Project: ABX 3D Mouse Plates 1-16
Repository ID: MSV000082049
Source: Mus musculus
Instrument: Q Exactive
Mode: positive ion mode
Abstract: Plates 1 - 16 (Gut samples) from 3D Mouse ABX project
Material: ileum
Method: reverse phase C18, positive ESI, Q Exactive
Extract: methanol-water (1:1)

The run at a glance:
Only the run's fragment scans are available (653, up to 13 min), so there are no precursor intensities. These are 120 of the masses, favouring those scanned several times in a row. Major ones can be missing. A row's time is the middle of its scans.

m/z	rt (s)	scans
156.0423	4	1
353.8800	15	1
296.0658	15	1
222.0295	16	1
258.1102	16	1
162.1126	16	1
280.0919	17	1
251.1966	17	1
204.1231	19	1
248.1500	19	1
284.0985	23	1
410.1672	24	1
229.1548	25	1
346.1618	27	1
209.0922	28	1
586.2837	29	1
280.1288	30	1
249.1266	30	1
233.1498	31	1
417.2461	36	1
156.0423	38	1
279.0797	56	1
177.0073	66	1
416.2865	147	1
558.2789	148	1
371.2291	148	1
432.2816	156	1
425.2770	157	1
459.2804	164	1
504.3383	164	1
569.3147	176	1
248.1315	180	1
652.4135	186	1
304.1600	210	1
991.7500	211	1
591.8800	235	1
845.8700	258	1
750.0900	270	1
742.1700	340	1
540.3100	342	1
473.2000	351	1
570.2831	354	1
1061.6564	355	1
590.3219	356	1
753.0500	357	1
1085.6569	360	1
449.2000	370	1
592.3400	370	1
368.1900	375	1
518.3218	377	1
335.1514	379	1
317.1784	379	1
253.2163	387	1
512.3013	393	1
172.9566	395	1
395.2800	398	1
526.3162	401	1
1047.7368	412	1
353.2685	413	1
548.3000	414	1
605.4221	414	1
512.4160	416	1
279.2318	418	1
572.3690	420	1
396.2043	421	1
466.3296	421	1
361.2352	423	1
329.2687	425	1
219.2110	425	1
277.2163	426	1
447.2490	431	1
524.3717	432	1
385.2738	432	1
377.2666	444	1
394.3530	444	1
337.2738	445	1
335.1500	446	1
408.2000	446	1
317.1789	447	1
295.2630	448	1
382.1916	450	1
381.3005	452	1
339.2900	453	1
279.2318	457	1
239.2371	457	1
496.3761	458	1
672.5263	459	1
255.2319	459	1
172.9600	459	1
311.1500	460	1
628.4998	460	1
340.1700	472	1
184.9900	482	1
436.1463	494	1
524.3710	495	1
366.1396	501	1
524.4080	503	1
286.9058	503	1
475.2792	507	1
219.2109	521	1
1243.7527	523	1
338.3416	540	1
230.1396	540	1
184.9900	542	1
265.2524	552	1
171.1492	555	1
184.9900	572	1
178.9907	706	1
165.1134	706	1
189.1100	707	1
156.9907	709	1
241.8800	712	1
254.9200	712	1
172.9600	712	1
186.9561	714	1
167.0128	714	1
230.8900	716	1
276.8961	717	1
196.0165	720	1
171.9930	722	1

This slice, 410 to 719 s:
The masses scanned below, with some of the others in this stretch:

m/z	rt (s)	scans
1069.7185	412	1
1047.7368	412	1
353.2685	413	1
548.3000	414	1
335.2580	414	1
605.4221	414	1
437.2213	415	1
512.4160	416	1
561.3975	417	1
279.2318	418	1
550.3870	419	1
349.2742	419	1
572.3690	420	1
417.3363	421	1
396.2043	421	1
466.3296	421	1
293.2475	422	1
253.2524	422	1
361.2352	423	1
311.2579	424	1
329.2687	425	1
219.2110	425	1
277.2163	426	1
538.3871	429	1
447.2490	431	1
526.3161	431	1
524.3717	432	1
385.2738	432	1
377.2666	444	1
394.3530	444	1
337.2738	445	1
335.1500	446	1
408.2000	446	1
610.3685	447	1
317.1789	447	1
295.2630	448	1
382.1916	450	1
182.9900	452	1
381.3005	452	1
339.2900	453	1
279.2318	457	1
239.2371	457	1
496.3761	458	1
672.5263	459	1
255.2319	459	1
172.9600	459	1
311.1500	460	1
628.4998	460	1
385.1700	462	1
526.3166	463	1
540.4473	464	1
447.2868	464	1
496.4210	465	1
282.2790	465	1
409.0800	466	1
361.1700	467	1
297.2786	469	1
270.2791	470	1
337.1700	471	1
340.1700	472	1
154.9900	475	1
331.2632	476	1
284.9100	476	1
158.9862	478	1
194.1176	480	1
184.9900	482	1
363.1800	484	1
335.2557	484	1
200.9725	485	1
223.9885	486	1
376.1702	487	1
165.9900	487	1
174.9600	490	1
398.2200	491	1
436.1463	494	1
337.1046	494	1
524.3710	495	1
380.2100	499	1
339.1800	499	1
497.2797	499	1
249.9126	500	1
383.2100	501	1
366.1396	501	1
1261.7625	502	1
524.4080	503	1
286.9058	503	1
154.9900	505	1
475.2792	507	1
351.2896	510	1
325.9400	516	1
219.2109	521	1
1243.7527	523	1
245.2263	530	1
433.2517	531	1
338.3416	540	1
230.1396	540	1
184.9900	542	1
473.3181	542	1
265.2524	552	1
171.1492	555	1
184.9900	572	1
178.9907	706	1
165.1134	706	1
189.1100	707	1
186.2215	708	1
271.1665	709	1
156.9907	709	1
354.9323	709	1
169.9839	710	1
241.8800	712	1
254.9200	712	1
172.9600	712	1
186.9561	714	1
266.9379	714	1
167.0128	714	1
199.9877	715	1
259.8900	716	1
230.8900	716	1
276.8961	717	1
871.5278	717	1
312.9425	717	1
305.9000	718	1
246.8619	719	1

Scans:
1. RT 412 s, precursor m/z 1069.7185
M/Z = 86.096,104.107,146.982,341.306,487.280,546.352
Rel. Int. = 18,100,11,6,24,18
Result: Ion formula C52H108N2NaO14P2+; adduct and structure open.
Peak assignments:
- 86.096: C5H12N+
- 104.107: C5H14NO+
- 146.982: C2H5NaO4P+

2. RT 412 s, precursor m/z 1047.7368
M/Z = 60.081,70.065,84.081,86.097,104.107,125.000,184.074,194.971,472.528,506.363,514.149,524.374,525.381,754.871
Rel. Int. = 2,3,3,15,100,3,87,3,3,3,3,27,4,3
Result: Ion formula C52H109N2O14P2+; adduct and structure open.
Peak assignments:
- 86.097: C5H12N+
- 104.107: C5H14NO+
- 184.074: C5H15NO4P+

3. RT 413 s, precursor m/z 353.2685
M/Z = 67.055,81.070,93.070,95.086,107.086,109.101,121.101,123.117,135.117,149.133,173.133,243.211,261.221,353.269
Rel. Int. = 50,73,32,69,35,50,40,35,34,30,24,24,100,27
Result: A weak lead: MG 18:3, C21H36O4, [M+H]+.
Peak assignments:
- 67.055: C5H7+
- 81.070: C6H9+
- 93.070: C7H9+
- 95.086: C7H11+
- 107.086: C8H11+
- 109.101: C8H13+
- 121.101: C9H13+
- 123.117: C9H15+
- 135.117: C10H15+
- 149.133: C11H17+
- 173.133: C13H17+
- 243.211: C18H27+
- 261.221: C18H29O+
- 353.269: precursor

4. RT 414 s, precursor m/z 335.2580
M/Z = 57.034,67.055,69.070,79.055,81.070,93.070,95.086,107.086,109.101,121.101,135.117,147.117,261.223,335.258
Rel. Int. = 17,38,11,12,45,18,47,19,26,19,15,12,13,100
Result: Appears at about the same time as scan 3, and together they fit one molecule, C21H36O4, as [M+H]+ there and [M+H-H2O]+ here. So this ion is probably C21H35O3+.
Peak assignments:
- 57.034: C3H5O+
- 67.055: C5H7+
- 69.070: C5H9+
- 79.055: C6H7+
- 81.070: C6H9+
- 93.070: C7H9+
- 95.086: C7H11+
- 107.086: C8H11+
- 109.101: C8H13+
- 121.101: C9H13+
- 135.117: C10H15+
- 147.117: C11H15+
- 261.223: C18H29O+
- 335.258: precursor

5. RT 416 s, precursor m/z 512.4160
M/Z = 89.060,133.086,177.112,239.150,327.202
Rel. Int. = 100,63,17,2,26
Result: Likely formula C26H54O8 ([M+NH4]+, ion C26H58NO8+). Likely class: Organooxygen compounds.
Peak assignments:
- 89.060: C4H9O2+
- 133.086: C6H13O3+
- 177.112: C8H17O4+
- 327.202: C14H31O8+

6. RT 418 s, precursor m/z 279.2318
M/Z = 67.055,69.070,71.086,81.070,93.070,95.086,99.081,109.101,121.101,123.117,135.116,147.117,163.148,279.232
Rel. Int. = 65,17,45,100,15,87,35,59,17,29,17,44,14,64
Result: Ion formula C18H31O2+; adduct and structure open.
Peak assignments:
- 67.055: C5H7+
- 69.070: C5H9+
- 71.086: C5H11+
- 81.070: C6H9+
- 93.070: C7H9+
- 95.086: C7H11+
- 99.081: C6H11O+
- 109.101: C8H13+
- 121.101: C9H13+
- 123.117: C9H15+
- 135.116: C10H15+
- 147.117: C11H15+
- 163.148: C12H19+
- 279.232: precursor

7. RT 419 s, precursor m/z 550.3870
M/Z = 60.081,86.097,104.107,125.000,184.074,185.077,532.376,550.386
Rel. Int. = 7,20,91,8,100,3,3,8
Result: LPC 20:1, C28H56NO7P, [M+H]+; lysophosphatidylcholine by its class-specific fragments.
Peak assignments:
- 60.081: C3H10N+
- 86.097: C5H12N+
- 104.107: C5H14NO+
- 125.000: C2H6O4P+
- 184.074: C5H15NO4P+
- 550.386: precursor

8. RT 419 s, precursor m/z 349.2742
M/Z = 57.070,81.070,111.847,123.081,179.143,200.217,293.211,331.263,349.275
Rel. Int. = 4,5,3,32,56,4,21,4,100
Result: Ion formula C22H37O3+; adduct and structure open.
Peak assignments:
- 57.070: C4H9+
- 81.070: C6H9+
- 123.081: C8H11O+
- 179.143: C12H19O+
- 293.211: C18H29O3+
- 331.263: C22H35O2+
- 349.275: precursor

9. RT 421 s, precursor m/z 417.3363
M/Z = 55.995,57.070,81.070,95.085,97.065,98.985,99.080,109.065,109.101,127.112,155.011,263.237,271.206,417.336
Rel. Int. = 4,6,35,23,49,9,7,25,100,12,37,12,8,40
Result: Likely formula C27H44O3 ([M+H]+, ion C27H45O3+). Likely class: Steroids and steroid derivatives.
Peak assignments:
- 57.070: C4H9+
- 81.070: C6H9+
- 95.085: C7H11+
- 97.065: C6H9O+
- 99.080: C6H11O+
- 109.065: C7H9O+
- 109.101: C8H13+
- 127.112: C8H15O+
- 263.237: C18H31O+
- 271.206: C19H27O+
- 417.336: precursor
Possible structures for C27H44O3 [M+H]+ (probability):
- 20,22-Dihydroxycholest-4-en-3-one, CC(C)CCC(O)C(C)(O)C1CCC2C3CCC4=CC(=O)CCC4(C)C3CCC21C (10%)
- CC(C(O)CCC(C)(C)O)C1CCC2C3CCC4=CC(=O)CCC4(C)C3CCC12C (7%)
- CC(CCCC(C)(O)CO)C1CCC2C3CCC4=CC(=O)CCC4(C)C3CCC12C (6%)
- something else (77%)

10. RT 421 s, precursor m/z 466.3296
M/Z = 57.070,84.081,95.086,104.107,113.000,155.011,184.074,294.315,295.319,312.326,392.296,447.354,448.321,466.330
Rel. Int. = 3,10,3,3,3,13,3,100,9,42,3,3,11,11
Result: Likely formula C23H48NO6P ([M+H]+, ion C23H49NO6P+). Likely class: Glycerophospholipids.
Peak assignments:
- 84.081: C5H10N+
- 155.011: C3H8O5P+
- 294.315: C20H40N+
- 312.326: C20H42NO+
- 448.321: C23H47NO5P+
- 466.330: precursor

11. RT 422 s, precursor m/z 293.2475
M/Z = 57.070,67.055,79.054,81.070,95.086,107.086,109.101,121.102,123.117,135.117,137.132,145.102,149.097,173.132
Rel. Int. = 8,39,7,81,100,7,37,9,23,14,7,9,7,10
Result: Ion formula C19H33O2+; adduct and structure open.
Peak assignments:
- 57.070: C4H9+
- 67.055: C5H7+
- 79.054: C6H7+
- 81.070: C6H9+
- 95.086: C7H11+
- 107.086: C8H11+
- 109.101: C8H13+
- 121.102: C9H13+
- 123.117: C9H15+
- 135.117: C10H15+
- 137.132: C10H17+
- 145.102: C11H13+
- 149.097: C10H13O+

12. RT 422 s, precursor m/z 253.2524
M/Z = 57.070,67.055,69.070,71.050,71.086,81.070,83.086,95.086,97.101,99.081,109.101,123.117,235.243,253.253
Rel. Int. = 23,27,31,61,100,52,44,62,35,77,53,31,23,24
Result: Ion formula C17H33O+; adduct and structure open.
Peak assignments:
- 57.070: C4H9+
- 67.055: C5H7+
- 69.070: C5H9+
- 71.050: C4H7O+
- 71.086: C5H11+
- 81.070: C6H9+
- 83.086: C6H11+
- 95.086: C7H11+
- 97.101: C7H13+
- 99.081: C6H11O+
- 109.101: C8H13+
- 123.117: C9H15+
- 235.243: C17H31+
- 253.253: precursor

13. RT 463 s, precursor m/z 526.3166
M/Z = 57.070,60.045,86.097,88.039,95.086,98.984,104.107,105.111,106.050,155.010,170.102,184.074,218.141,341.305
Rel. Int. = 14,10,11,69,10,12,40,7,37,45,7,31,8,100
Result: A weak lead: LPS 18:0, C24H48NO9P, [M+H]+.
Peak assignments:
- 57.070: C4H9+
- 60.045: C2H6NO+
- 86.097: C5H12N+
- 88.039: C3H6NO2+
- 95.086: C7H11+
- 98.984: H4O4P+
- 104.107: C5H14NO+
- 106.050: C3H8NO3+
- 155.010: C3H8O5P+
- 184.074: C5H15NO4P+
- 341.305: C21H41O3+

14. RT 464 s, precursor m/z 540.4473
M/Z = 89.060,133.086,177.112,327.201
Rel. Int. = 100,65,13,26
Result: Tentatively CCCCCCCCCCCCCCOCCOCCOCCOCCOCCOCCOCCO or a related isomer (C28H58O8, [M+NH4]+). Likely class: Organooxygen compounds.
Peak assignments:
- 327.201: C14H31O8+

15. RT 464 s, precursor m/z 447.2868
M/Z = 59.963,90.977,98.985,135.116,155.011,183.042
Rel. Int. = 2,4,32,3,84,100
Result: Formula candidates: C23H44O6P+ 0.49. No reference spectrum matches.

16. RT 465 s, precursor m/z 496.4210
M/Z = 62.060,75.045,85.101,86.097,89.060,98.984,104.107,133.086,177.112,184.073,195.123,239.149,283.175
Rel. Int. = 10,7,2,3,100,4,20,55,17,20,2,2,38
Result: Tentative composition C26H58NO7+. This scan alone may not settle the call.
Peak assignments:
- 75.045: C3H7O2+
- 283.175: C12H27O7+

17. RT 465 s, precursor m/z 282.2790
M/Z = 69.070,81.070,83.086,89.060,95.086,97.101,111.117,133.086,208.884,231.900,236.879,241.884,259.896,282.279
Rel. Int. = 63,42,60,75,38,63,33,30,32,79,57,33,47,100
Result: Tentative composition C18H36NO+.
Peak assignments:
- 69.070: C5H9+
- 81.070: C6H9+
- 83.086: C6H11+
- 95.086: C7H11+
- 97.101: C7H13+
- 111.117: C8H15+
- 282.279: precursor

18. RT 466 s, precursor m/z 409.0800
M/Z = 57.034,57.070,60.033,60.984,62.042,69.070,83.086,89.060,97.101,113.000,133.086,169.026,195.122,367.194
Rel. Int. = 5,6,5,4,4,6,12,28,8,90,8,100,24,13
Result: Fragments with one fitting formula: 133.086 C6H13O3+, 97.101 C7H13+, 89.060 C4H9O2+, 83.086 C6H11+, 69.070 C5H9+, 57.070 C4H9+. No confident formula. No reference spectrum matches.

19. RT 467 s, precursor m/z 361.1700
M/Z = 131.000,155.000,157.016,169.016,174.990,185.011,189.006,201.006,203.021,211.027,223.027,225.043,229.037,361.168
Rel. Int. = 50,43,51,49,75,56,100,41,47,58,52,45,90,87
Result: Probably not a sample metabolite as such: nickel adduct ion, NiC17H35O2S+.

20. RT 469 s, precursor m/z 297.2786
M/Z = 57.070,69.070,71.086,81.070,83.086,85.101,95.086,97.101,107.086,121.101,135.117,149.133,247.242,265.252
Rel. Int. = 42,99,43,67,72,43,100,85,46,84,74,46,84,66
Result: A weak lead: FA 18:1 methyl ester, C19H36O2, [M+H]+.
Peak assignments:
- 57.070: C4H9+
- 69.070: C5H9+
- 71.086: C5H11+
- 81.070: C6H9+
- 83.086: C6H11+
- 85.101: C6H13+
- 95.086: C7H11+
- 97.101: C7H13+
- 107.086: C8H11+
- 121.101: C9H13+
- 135.117: C10H15+
- 149.133: C11H17+
- 247.242: C18H31+
- 265.252: C18H33O+

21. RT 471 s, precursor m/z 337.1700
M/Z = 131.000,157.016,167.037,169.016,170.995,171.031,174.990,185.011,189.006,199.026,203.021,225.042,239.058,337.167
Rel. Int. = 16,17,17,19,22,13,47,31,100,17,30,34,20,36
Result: Probably not a sample metabolite as such: nickel adduct ion, NiC15H35O2S+.

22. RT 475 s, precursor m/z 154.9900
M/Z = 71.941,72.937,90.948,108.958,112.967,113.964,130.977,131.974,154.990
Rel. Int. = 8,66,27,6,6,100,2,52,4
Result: Reads as inorganic or metal-containing ion.

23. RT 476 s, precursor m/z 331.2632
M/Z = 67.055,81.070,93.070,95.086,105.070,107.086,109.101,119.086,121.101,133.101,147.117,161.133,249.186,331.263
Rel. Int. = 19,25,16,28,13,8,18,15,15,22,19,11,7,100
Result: A weak lead: FA 22:4;O, C22H36O3, [M+H-H2O]+.
Peak assignments:
- 67.055: C5H7+
- 81.070: C6H9+
- 93.070: C7H9+
- 95.086: C7H11+
- 105.070: C8H9+
- 107.086: C8H11+
- 109.101: C8H13+
- 119.086: C9H11+
- 121.101: C9H13+
- 133.101: C10H13+
- 147.117: C11H15+
- 161.133: C12H17+
- 249.186: C16H25O2+
- 331.263: precursor

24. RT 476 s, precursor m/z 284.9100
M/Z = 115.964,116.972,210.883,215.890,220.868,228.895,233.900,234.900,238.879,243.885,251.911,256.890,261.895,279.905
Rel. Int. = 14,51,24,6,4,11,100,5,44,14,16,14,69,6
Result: Reads as inorganic or metal-containing ion.

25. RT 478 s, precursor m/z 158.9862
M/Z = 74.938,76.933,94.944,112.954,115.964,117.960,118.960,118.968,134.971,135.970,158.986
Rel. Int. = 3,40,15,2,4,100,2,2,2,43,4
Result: Reads as inorganic or metal-containing ion.

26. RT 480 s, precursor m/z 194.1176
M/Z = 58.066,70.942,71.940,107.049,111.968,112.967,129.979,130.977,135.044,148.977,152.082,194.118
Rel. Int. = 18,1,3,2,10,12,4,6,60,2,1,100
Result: Likely formula C11H16NO2 ([M]+, ion C11H16NO2+).
Peak assignments:
- 58.066: C3H8N+
- 135.044: C8H7O2+
- 194.118: precursor
Possible structures for C11H16NO2 [M]+ (probability):
- (4-carboxyphenyl)methyl-trimethylazanium, C[N+](C)(C)Cc1ccc(C(=O)O)cc1 (51%)
- something else (49%)

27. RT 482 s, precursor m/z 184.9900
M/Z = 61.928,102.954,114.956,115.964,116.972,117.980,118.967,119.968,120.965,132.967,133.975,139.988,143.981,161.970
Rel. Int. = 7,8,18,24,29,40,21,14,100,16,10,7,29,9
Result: Reads as inorganic or metal-containing ion.

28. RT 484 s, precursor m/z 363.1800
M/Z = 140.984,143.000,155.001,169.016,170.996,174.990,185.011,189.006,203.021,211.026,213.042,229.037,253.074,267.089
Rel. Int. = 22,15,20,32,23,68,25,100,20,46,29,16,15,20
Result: Reads as metal adduct ion.

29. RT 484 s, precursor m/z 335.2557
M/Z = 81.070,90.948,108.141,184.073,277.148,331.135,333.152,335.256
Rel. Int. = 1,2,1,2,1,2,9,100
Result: Ion formula C19H36NaO3+; adduct and structure open. This ion alone may not settle the call.

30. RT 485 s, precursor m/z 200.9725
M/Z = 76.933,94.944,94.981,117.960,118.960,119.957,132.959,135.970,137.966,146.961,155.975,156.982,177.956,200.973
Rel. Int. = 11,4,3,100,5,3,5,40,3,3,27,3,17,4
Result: Reads as inorganic or metal-containing ion.

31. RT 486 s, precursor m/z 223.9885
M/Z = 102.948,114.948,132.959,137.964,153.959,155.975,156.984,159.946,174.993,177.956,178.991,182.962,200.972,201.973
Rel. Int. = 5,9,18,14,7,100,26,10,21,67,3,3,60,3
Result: Reads as inorganic or metal-containing ion.

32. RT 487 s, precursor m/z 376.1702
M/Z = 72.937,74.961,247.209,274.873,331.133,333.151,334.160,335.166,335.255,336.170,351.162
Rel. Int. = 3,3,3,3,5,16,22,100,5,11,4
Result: Losses from the precursor: C2H2O to 334.160. Formula candidates: C27H22NO+ 0.42. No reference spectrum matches.

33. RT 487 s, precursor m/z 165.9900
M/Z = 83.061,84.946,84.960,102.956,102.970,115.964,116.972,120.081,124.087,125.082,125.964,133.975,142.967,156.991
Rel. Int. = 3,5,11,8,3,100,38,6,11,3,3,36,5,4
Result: Reads as inorganic or metal-containing ion.

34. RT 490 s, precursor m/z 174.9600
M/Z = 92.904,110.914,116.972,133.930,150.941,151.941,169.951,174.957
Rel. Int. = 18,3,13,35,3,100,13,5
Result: Reads as inorganic or metal-containing ion.

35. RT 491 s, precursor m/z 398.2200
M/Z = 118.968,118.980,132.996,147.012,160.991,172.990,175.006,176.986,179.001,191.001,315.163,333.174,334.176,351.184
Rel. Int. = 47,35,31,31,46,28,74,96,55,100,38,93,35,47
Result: Formula candidates: C17H36NO7S+ 0.10. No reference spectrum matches.

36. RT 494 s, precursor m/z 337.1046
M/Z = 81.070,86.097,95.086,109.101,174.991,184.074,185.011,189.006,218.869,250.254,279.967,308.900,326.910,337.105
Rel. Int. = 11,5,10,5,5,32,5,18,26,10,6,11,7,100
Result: Fragments with one fitting formula: 109.101 C8H13+, 95.086 C7H11+, 86.097 C5H12N+, 81.070 C6H9+. No confident formula. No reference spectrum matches.

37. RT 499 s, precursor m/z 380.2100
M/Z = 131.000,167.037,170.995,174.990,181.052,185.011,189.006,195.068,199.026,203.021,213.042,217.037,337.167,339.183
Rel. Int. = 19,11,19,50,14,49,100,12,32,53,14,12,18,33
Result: Reads as metal adduct ion.

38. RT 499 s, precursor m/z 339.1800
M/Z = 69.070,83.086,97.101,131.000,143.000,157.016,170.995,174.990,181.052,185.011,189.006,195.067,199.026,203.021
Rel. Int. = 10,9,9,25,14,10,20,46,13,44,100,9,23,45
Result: Reads as metal adduct ion.

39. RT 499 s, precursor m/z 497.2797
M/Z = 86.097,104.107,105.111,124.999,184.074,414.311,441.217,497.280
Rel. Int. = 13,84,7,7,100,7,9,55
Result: Fragments with one fitting formula: 104.107 C5H14NO+, 86.097 C5H12N+. No confident formula. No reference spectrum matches.

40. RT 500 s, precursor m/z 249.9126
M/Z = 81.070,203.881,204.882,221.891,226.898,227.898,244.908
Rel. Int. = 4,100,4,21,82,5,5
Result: Reads as inorganic or metal-containing ion.

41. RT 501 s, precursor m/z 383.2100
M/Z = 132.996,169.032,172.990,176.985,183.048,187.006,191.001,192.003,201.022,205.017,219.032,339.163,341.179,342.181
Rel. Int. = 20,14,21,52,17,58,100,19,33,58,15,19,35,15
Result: Formula candidates: C17H35O7S+ 0.61. The first would be C17H34O7S as [M+H]+. Assuming C17H35O7S+: assigned ions: 205.017 C7H9O5S+, 201.022 C8H9O4S+, 191.001 C6H7O5S+, 187.006 C7H7O4S+, 183.048 C9H11O2S+, 176.985 C5H5O5S+, 172.990 C6H5O4S+, 169.032 C8H9O2S+, 132.996 C4H5O3S+. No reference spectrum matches.

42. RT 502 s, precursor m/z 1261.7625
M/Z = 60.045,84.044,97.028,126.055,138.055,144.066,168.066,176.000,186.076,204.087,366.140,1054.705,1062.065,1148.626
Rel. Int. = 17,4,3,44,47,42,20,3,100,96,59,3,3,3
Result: Tentative composition C60H113N2O25+. This ion alone may not settle the call.
Peak assignments:
- 60.045: C2H6NO+
- 84.044: C4H6NO+
- 126.055: C6H8NO2+
- 138.055: C7H8NO2+
- 144.066: C6H10NO3+
- 168.066: C8H10NO3+
- 186.076: C8H12NO4+
- 204.087: C8H14NO5+
- 366.140: C14H24NO10+

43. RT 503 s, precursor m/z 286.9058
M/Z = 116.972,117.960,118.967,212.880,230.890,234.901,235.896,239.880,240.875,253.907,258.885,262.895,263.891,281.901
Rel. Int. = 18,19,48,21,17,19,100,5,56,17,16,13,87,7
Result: Reads as inorganic or metal-containing ion.

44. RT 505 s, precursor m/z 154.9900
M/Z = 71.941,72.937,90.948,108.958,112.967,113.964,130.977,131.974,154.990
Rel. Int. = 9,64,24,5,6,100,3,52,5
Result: Reads as inorganic or metal-containing ion.

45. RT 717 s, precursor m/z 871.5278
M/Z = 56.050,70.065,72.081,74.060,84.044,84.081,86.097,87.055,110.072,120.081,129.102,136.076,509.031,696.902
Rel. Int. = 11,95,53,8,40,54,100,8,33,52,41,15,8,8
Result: Fragments with one fitting formula: 136.076 C8H10NO+, 129.102 C6H13N2O+, 120.081 C8H10N+, 110.072 C5H8N3+, 87.055 C3H7N2O+, 86.097 C5H12N+, 84.081 C5H10N+, 84.044 C4H6NO+, 74.060 C3H8NO+, 72.081 C4H10N+, 70.065 C4H8N+, 56.050 C3H6N+. No confident formula. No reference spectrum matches.

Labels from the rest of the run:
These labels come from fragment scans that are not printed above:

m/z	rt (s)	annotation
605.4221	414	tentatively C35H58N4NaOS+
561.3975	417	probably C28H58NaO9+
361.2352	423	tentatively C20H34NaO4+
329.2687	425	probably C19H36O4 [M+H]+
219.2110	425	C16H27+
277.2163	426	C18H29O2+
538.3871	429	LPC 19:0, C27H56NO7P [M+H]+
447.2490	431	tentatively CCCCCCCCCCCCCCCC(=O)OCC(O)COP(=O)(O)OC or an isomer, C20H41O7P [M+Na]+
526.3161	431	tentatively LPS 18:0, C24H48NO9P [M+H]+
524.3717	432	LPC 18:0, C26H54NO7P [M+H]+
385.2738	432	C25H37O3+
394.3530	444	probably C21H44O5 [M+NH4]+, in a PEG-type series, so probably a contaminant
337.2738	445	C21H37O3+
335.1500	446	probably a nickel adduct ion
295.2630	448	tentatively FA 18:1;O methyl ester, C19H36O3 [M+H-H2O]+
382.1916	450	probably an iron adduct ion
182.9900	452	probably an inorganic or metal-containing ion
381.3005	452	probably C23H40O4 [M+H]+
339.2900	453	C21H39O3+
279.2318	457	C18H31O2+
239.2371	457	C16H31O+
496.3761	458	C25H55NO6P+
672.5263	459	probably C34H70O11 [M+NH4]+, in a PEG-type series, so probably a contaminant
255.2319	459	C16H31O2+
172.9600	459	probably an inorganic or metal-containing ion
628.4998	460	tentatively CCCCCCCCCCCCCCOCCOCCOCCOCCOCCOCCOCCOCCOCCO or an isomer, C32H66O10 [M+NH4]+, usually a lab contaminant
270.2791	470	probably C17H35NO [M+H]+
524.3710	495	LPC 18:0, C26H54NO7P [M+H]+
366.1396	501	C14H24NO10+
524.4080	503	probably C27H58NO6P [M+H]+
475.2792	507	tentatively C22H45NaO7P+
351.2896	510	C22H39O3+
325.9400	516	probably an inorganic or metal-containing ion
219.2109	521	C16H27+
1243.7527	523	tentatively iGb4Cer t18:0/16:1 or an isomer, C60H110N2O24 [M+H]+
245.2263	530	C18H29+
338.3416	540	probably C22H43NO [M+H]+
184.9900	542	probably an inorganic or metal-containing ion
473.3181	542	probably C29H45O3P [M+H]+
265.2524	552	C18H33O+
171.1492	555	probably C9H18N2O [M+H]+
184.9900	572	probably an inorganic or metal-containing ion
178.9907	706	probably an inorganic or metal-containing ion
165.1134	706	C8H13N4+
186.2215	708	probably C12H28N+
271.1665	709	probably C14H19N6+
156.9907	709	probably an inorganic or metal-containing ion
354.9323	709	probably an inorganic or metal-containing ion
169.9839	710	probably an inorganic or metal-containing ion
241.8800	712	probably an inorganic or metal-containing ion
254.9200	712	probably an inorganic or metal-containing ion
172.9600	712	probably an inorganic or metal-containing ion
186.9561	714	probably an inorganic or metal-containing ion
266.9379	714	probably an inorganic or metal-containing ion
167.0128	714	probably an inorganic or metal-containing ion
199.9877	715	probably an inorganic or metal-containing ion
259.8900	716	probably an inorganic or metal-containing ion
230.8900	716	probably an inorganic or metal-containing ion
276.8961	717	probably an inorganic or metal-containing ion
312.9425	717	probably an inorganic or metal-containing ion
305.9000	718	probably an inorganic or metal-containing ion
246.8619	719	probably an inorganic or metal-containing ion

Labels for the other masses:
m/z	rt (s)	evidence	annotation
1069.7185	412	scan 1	C52H108N2NaO14P2+
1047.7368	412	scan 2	C52H109N2O14P2+
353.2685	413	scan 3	tentatively MG 18:3, C21H36O4 [M+H]+
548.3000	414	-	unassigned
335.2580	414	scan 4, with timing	probably [M+H-H2O]+ of the molecule that gives 353.2685 (tentatively MG 18:3)
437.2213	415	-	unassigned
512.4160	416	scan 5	probably C26H54O8 [M+NH4]+
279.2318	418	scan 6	C18H31O2+
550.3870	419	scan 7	LPC 20:1, C28H56NO7P [M+H]+
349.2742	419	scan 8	C22H37O3+
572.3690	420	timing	probably [M+Na]+ of the molecule that gives 550.3870 (LPC 20:1)
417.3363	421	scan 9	probably C27H44O3 [M+H]+
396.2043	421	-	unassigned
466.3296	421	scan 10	probably C23H48NO6P [M+H]+
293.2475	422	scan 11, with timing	probably [M+H-2H2O]+ of the molecule that gives 329.2687 (C19H36O4)
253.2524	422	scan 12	C17H33O+
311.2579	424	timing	probably [M+H-H2O]+ of the molecule that gives 329.2687 (C19H36O4)
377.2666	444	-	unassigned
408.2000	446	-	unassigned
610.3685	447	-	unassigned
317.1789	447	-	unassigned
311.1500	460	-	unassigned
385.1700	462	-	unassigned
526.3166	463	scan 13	tentatively LPS 18:0, C24H48NO9P [M+H]+
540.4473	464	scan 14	tentatively CCCCCCCCCCCCCCOCCOCCOCCOCCOCCOCCOCCO or an isomer, C28H58O8 [M+NH4]+, usually a lab contaminant
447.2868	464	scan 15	unassigned
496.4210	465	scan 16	tentatively C26H58NO7+, in a PEG-type series, so probably a contaminant
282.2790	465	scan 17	tentatively C18H36NO+
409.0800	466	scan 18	unassigned
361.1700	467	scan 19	probably a nickel adduct ion
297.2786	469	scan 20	tentatively FA 18:1 methyl ester, C19H36O2 [M+H]+
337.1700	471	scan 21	probably a nickel adduct ion
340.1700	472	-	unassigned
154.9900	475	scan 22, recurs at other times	probably an inorganic or metal-containing ion (perhaps background, or a peak's tail)
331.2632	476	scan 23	tentatively FA 22:4;O, C22H36O3 [M+H-H2O]+
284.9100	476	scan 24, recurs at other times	probably an inorganic or metal-containing ion (perhaps background, or a peak's tail)
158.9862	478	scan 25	probably an inorganic or metal-containing ion
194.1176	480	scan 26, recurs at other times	probably C11H16NO2 [M]+ (perhaps background, or a peak's tail)
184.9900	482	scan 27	probably an inorganic or metal-containing ion
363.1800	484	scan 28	probably a metal adduct ion
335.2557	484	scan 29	probably C19H36NaO3+
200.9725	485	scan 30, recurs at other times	probably an inorganic or metal-containing ion (perhaps background, or a peak's tail)
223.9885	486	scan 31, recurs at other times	probably an inorganic or metal-containing ion (perhaps background, or a peak's tail)
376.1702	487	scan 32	unassigned
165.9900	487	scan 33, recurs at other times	probably an inorganic or metal-containing ion (perhaps background, or a peak's tail)
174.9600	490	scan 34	probably an inorganic or metal-containing ion
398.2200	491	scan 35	unassigned
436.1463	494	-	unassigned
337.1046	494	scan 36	unassigned
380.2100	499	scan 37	probably a metal adduct ion
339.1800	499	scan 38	probably a metal adduct ion
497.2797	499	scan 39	unassigned
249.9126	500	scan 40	probably an inorganic or metal-containing ion
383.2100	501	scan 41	unassigned
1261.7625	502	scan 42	tentatively C60H113N2O25+
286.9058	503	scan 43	probably an inorganic or metal-containing ion
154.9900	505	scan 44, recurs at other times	probably an inorganic or metal-containing ion (perhaps background, or a peak's tail)
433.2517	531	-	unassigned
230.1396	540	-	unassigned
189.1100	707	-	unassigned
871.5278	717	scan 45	unassigned

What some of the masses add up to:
- At 413 s, 2 masses probably come from one molecule, tentatively MG 18:3 (C21H36O4): 353.2685 [M+H]+ and 335.2580 [M+H-H2O]+.
- At 419 s, 2 masses probably come from one molecule, LPC 20:1 (C28H56NO7P): 550.3870 [M+H]+ and 572.3690 [M+Na]+.
- At 425 s, 3 masses probably come from one molecule, C19H36O4: 329.2687 [M+H]+, 311.2579 [M+H-H2O]+ and 293.2475 [M+H-2H2O]+.